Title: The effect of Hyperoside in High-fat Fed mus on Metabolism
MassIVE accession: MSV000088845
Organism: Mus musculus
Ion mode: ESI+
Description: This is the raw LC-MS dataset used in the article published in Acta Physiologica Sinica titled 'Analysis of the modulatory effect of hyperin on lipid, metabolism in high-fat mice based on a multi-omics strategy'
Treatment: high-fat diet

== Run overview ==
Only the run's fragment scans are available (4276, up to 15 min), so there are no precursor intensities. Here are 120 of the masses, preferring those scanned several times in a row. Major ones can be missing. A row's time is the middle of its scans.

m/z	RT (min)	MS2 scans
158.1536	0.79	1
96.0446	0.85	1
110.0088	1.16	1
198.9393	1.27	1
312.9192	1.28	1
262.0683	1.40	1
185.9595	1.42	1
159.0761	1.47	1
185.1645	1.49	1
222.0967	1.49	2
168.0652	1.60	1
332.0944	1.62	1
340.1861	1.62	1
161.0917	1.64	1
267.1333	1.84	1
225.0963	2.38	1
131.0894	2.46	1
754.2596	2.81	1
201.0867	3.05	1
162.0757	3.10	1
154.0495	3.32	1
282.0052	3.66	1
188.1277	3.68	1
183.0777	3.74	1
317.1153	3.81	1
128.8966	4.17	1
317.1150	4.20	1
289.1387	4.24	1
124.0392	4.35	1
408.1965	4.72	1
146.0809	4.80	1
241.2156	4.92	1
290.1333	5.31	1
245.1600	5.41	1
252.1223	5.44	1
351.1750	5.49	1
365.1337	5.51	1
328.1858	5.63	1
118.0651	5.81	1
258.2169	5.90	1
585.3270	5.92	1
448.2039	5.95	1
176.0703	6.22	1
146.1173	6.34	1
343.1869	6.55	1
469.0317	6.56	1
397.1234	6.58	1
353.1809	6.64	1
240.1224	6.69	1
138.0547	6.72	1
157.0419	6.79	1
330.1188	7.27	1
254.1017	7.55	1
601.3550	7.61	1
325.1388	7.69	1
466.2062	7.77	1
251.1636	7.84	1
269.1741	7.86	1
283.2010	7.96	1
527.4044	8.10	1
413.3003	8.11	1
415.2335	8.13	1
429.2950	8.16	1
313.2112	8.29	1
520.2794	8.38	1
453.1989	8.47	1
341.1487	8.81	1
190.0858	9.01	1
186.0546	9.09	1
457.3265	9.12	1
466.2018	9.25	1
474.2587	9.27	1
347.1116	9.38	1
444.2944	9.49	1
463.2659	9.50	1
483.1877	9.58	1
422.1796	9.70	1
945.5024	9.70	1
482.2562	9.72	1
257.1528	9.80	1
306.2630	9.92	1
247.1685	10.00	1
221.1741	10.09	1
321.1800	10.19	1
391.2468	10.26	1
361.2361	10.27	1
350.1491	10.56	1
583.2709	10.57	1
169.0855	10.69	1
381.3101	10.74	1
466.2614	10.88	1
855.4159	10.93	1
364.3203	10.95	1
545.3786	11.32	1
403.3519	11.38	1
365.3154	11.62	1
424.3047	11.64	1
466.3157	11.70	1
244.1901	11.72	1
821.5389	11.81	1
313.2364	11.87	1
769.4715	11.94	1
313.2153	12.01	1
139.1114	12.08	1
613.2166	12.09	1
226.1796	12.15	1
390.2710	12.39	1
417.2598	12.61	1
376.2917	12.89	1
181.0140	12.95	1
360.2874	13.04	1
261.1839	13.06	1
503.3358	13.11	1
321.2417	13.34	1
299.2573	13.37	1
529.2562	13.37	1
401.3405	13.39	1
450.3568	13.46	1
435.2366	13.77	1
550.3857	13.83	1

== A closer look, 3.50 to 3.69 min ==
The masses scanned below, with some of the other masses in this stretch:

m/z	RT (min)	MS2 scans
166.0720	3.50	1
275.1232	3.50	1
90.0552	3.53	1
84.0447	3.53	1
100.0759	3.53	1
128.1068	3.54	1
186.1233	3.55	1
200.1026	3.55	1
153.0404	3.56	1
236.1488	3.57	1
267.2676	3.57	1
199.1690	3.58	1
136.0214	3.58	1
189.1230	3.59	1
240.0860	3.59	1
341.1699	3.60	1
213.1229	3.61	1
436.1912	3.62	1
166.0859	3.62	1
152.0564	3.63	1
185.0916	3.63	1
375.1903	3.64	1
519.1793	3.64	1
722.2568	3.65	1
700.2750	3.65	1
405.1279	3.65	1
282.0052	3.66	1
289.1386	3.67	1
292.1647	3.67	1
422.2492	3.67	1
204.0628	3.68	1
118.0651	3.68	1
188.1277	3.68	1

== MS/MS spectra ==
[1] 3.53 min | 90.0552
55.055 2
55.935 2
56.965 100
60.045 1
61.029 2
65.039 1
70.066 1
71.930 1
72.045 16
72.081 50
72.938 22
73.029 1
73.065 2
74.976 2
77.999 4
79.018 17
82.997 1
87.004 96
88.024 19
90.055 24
Losses from the precursor: H2O to 72.045.

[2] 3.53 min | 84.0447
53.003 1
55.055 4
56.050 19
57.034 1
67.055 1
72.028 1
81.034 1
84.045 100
Losses from the precursor: CO to 56.050.

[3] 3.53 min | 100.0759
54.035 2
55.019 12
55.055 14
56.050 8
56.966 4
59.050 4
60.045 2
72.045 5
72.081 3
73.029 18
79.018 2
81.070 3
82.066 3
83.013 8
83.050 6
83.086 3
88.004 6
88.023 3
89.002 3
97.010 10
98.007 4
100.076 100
Composition C5H10NO+; not identified further.

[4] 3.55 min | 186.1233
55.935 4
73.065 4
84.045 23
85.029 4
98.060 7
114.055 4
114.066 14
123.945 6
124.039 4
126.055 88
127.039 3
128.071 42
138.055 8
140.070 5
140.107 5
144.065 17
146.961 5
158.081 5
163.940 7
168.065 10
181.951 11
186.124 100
Tentative composition C8H16N3O2+. Confidence 0.70.
Fragment ions:
186.124 precursor
140.070 C7H10NO2+ loss of CH6N2
128.071 C6H10NO2+ loss of C2H6N2
126.055 C6H8NO2+ loss of C2H8N2
114.066 C4H8N3O+ loss of C4H8O
114.055 C5H8NO2+ loss of C3H8N2
98.060 C5H8NO+ loss of C3H8N2O
85.029 C4H5O2+
84.045 C4H6NO+
73.065 C4H9O+

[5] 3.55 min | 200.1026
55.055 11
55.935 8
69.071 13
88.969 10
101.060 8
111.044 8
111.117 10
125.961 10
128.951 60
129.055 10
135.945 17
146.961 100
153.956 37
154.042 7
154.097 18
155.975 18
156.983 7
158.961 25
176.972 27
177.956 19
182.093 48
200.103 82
Tentative composition C8H14N3O3+. The call may need more than this one scan. Some main peaks are unassigned, so the spectrum may be mixed.

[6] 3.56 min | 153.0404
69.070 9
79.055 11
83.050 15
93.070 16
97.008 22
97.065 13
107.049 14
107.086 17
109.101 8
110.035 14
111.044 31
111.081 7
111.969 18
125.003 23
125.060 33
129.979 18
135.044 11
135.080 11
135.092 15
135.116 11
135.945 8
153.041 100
Ion C5H5N4O2+, likely [M+H]+ of C5H4N4O2; structure open.

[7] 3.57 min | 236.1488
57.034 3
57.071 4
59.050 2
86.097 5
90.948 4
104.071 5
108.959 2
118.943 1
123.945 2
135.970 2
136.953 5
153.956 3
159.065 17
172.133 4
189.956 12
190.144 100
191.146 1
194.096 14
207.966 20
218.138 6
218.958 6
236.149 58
Ion C10H22NO5+, likely [M+H]+ of C10H21NO5; structure open. Confidence 0.87. Class: Carboxylic acids and derivatives.
Fragment ions:
236.149 precursor
218.138 C10H20NO4+ loss of H2O
190.144 C9H20NO3+ loss of CH2O2
159.065 C7H11O4+
104.071 C4H10NO2+
86.097 C5H12N+

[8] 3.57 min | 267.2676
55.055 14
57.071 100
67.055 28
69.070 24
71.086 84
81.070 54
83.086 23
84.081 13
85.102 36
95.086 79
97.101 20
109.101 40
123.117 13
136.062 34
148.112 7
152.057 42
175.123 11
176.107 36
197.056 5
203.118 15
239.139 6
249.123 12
Low-mass fragments fit 123.117 C9H15+, 109.101 C8H13+, 97.101 C7H13+, 95.086 C7H11+, 81.070 C6H9+.

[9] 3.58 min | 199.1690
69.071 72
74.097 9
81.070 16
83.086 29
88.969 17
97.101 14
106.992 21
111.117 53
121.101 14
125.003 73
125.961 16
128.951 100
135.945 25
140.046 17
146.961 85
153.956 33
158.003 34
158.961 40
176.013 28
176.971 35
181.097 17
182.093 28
Ion C12H23O2+, likely [M+H]+ of C12H22O2; structure open.

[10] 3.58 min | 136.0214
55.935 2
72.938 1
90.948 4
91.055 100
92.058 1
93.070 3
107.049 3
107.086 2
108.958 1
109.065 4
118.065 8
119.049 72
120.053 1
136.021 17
Tentative composition C7H6NS+. Some main peaks are unassigned, so the spectrum may be mixed.

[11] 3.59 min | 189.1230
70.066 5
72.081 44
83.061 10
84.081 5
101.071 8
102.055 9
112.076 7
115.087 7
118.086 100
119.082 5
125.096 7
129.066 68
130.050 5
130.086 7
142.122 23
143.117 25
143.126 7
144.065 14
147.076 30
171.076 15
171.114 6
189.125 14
Ion C8H17N2O3+, likely [M+H]+ of C8H16N2O3; structure open. Confidence 0.94.
Fragment ions:
189.125 precursor
147.076 C5H11N2O3+ loss of C3H6
144.065 C6H10NO3+ loss of C2H7N
143.117 C7H15N2O+ loss of CH2O2
130.086 C6H12NO2+ loss of C2H5NO
130.050 C5H8NO3+ loss of C3H9N
129.066 C5H9N2O2+ loss of C3H8O
119.082 C4H11N2O2+ loss of C4H6O
118.086 C5H12NO2+ loss of C3H5NO
115.087 C5H11N2O+ loss of C3H6O2
112.076 C6H10NO+ loss of C2H7NO2
102.055 C4H8NO2+ loss of C4H9NO
101.071 C4H9N2O+ loss of C4H8O2
84.081 C5H10N+
83.061 C4H7N2+
72.081 C4H10N+
70.066 C4H8N+

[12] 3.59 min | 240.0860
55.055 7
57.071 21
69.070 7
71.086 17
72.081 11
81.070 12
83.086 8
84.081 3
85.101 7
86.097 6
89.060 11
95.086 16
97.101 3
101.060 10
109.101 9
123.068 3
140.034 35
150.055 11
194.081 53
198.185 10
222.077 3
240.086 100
Ion C11H14NO5+, likely [M+H]+ of C11H13NO5; structure open. Confidence 0.70.
Fragment ions:
240.086 precursor
194.081 C10H12NO3+ loss of CH2O2
150.055 C8H8NO2+ loss of C3H6O3
140.034 C6H6NO3+
109.101 C8H13+
101.060 C5H9O2+
95.086 C7H11+
89.060 C4H9O2+
84.081 C5H10N+
83.086 C6H11+
81.070 C6H9+
72.081 C4H10N+
71.086 C5H11+
69.070 C5H9+
57.071 C4H9+
55.055 C4H7+

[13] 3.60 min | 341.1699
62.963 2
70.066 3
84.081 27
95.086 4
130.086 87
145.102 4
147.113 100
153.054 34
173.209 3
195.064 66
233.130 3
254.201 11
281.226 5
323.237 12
Ion C16H25N2O6+, likely [M+H]+ of C16H24N2O6; structure open. Confidence 0.94. Class: Carboxylic acids and derivatives.
Fragment ions:
195.064 C10H11O4+
153.054 C8H9O3+
147.113 C6H15N2O2+
145.102 C11H13+
130.086 C6H12NO2+
95.086 C7H11+
84.081 C5H10N+

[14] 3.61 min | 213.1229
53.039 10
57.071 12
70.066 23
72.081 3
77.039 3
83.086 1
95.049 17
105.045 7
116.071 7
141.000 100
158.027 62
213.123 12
Ion C10H17N2O3+, likely [M+H]+ of C10H16N2O3; structure open. Some main peaks are unassigned, so the spectrum may be mixed.

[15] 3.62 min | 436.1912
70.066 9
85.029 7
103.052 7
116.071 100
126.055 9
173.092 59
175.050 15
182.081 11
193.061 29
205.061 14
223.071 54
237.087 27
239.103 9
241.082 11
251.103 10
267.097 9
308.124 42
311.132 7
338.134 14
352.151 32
Ion C17H30N3O10+, likely [M+H]+ of C17H29N3O10; structure open. Confidence 0.75.
Fragment ions:
352.151 C16H22N3O6+
338.134 C15H20N3O6+
308.124 C14H18N3O5+
241.082 C10H13N2O5+
239.103 C11H15N2O4+
237.087 C11H13N2O4+
223.071 C10H11N2O4+
205.061 C10H9N2O3+
193.061 C9H9N2O3+
182.081 C9H12NO3+
175.050 C9H7N2O2+
173.092 C7H13N2O3+
126.055 C6H8NO2+
116.071 C5H10NO2+
85.029 C4H5O2+
70.066 C4H8N+
Structure candidates for C17H29N3O10 [M+H]+, most likely first:
10% CC(O)C(NCC(=O)C(O)C(O)C(O)CO)C(=O)NCC(=O)N1CCCC1C(=O)O (in silico)
90% not listed

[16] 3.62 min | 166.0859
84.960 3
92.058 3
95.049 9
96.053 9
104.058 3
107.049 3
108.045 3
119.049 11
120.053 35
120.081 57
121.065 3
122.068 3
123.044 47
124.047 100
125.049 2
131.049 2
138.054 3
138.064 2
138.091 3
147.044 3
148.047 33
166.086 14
Composition C9H12NO2+; not identified further.

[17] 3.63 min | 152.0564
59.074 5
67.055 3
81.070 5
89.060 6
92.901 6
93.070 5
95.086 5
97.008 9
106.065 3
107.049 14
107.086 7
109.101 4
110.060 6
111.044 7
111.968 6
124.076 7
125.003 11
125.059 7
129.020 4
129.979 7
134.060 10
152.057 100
Tentative composition C5H6N5O+. The call may need more than this one scan.

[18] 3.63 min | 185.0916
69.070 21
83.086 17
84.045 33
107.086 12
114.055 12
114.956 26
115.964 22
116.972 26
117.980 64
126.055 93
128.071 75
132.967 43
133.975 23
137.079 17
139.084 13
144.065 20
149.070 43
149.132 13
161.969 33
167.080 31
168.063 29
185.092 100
Composition C8H13N2O3+; not identified further.

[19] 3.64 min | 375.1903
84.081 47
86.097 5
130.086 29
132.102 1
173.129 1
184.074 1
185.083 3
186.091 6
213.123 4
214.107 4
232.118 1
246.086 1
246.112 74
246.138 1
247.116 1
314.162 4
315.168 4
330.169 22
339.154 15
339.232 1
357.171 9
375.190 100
Tentative composition C20H27N2O5+. Confidence 0.58.
Fragment ions:
375.190 precursor
246.112 C14H16NO3+
214.107 C10H16NO4+
213.123 C10H17N2O3+
186.091 C12H12NO+
130.086 C6H12NO2+
86.097 C5H12N+
84.081 C5H10N+

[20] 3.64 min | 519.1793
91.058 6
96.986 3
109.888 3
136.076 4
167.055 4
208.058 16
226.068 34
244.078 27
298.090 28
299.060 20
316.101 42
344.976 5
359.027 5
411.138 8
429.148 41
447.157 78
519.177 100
Composition C19H32N2NaO13+; not identified further. Confidence 0.99. Class: Organooxygen compounds.
Fragment ions:
519.177 precursor
429.148 C16H26N2NaO10+ loss of C3H6O3
411.138 C16H24N2NaO9+
316.101 C11H19NNaO8+
299.060 C9H15O11+
298.090 C11H17NNaO7+
244.078 C8H15NNaO6+
226.068 C8H13NNaO5+
208.058 C8H11NNaO4+
167.055 C5H11O6+
136.076 C8H10NO+

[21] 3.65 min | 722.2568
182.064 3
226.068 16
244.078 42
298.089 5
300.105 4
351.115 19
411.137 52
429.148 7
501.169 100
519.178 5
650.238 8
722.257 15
Tentative composition C27H45N3NaO18+. Confidence 0.71. Class: Organooxygen compounds.
Fragment ions:
722.257 precursor
650.238 C24H41N3NaO16+ loss of C3H4O2
519.178 C19H32N2NaO13+
501.169 C19H30N2NaO12+
429.148 C16H26N2NaO10+
411.137 C16H24N2NaO9+
300.105 C11H19NNaO7+
Structure candidates for C27H45N3O18 [M+Na]+, most likely first:
43% CC(=O)NC1C(O)OC(CO)C(OC2OC(CO)C(OC3OC(CO)C(O)C(O)C3NC(C)=O)C(OC(C)C(=O)O)C2NC(C)=O)C1O
3% CC(=O)NC1C(OCC2OC(O)C(NC(C)=O)C(OC3OC(C(=O)NC(C(=O)O)C(C)C)C(O)C(O)C3O)C2O)OC(CO)C(O)C1O (in silico)
54% not listed

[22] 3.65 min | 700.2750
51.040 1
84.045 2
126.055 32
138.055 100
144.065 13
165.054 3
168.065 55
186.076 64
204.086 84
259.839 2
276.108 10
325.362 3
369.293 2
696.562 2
Composition C27H46N3O18+; not identified further. Confidence 1.00. Class: Organooxygen compounds.
Fragment ions:
276.108 C11H18NO7+
204.086 C8H14NO5+
186.076 C8H12NO4+
168.065 C8H10NO3+
144.065 C6H10NO3+
138.055 C7H8NO2+
126.055 C6H8NO2+

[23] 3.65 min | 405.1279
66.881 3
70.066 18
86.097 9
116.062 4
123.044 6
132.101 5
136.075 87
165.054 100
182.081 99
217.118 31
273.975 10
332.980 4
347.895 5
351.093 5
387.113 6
Tentative formulas, best first: C19H21N2O8+, score 0.67. The first would be C19H20N2O8 as [M+H]+. Under C19H21N2O8+: fragments: 182.081 C9H12NO3+, 165.054 C9H9O3+, 136.075 C8H10NO+, 132.101 C6H14NO2+, 123.044 C7H7O2+, 86.097 C5H12N+, 70.066 C4H8N+.

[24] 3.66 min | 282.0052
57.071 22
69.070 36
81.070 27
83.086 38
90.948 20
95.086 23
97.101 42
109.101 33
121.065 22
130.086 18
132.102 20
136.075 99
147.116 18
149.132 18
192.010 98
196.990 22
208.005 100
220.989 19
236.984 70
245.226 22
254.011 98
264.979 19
Losses from the precursor: NH3 to 264.979, CO to 254.011, CH3NO to 236.984, C2H2O3 to 208.005. Low-mass fragments fit 81.070 C6H9+.

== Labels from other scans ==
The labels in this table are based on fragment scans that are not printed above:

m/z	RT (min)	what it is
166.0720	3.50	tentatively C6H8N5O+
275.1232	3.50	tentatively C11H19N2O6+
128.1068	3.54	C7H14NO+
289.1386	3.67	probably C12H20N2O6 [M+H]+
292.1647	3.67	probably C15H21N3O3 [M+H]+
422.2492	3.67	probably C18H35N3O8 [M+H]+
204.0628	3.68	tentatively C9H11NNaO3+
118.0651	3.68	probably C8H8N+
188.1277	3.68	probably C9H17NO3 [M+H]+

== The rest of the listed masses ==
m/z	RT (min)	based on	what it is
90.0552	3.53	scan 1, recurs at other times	unknown (perhaps background, or a peak's tail)
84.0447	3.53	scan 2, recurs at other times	unknown (perhaps background, or a peak's tail)
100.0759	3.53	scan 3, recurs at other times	probably C5H10NO+ (perhaps background, or a peak's tail)
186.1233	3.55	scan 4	tentatively C8H16N3O2+
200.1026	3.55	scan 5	tentatively C8H14N3O3+ (the spectrum may be mixed)
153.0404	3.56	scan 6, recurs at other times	probably C5H4N4O2 [M+H]+ (perhaps background, or a peak's tail)
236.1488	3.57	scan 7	probably C10H21NO5 [M+H]+
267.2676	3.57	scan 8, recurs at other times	unknown (perhaps background, or a peak's tail)
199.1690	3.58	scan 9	probably C12H22O2 [M+H]+
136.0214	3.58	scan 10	tentatively C7H6NS+ (the spectrum may be mixed)
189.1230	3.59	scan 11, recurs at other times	probably C8H16N2O3 [M+H]+ (perhaps background, or a peak's tail)
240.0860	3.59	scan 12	probably C11H13NO5 [M+H]+
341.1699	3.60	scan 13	probably C16H24N2O6 [M+H]+
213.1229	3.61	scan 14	probably C10H16N2O3 [M+H]+ (the spectrum may be mixed)
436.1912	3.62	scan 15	probably C17H29N3O10 [M+H]+
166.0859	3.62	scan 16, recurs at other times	probably C9H12NO2+ (perhaps background, or a peak's tail)
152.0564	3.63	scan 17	tentatively C5H6N5O+
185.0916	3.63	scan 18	probably C8H13N2O3+
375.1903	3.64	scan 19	tentatively C20H27N2O5+
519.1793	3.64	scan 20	C19H32N2NaO13+
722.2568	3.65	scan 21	tentatively C27H45N3NaO18+
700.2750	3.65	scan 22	C27H46N3O18+
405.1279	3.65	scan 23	unknown
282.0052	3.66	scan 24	unknown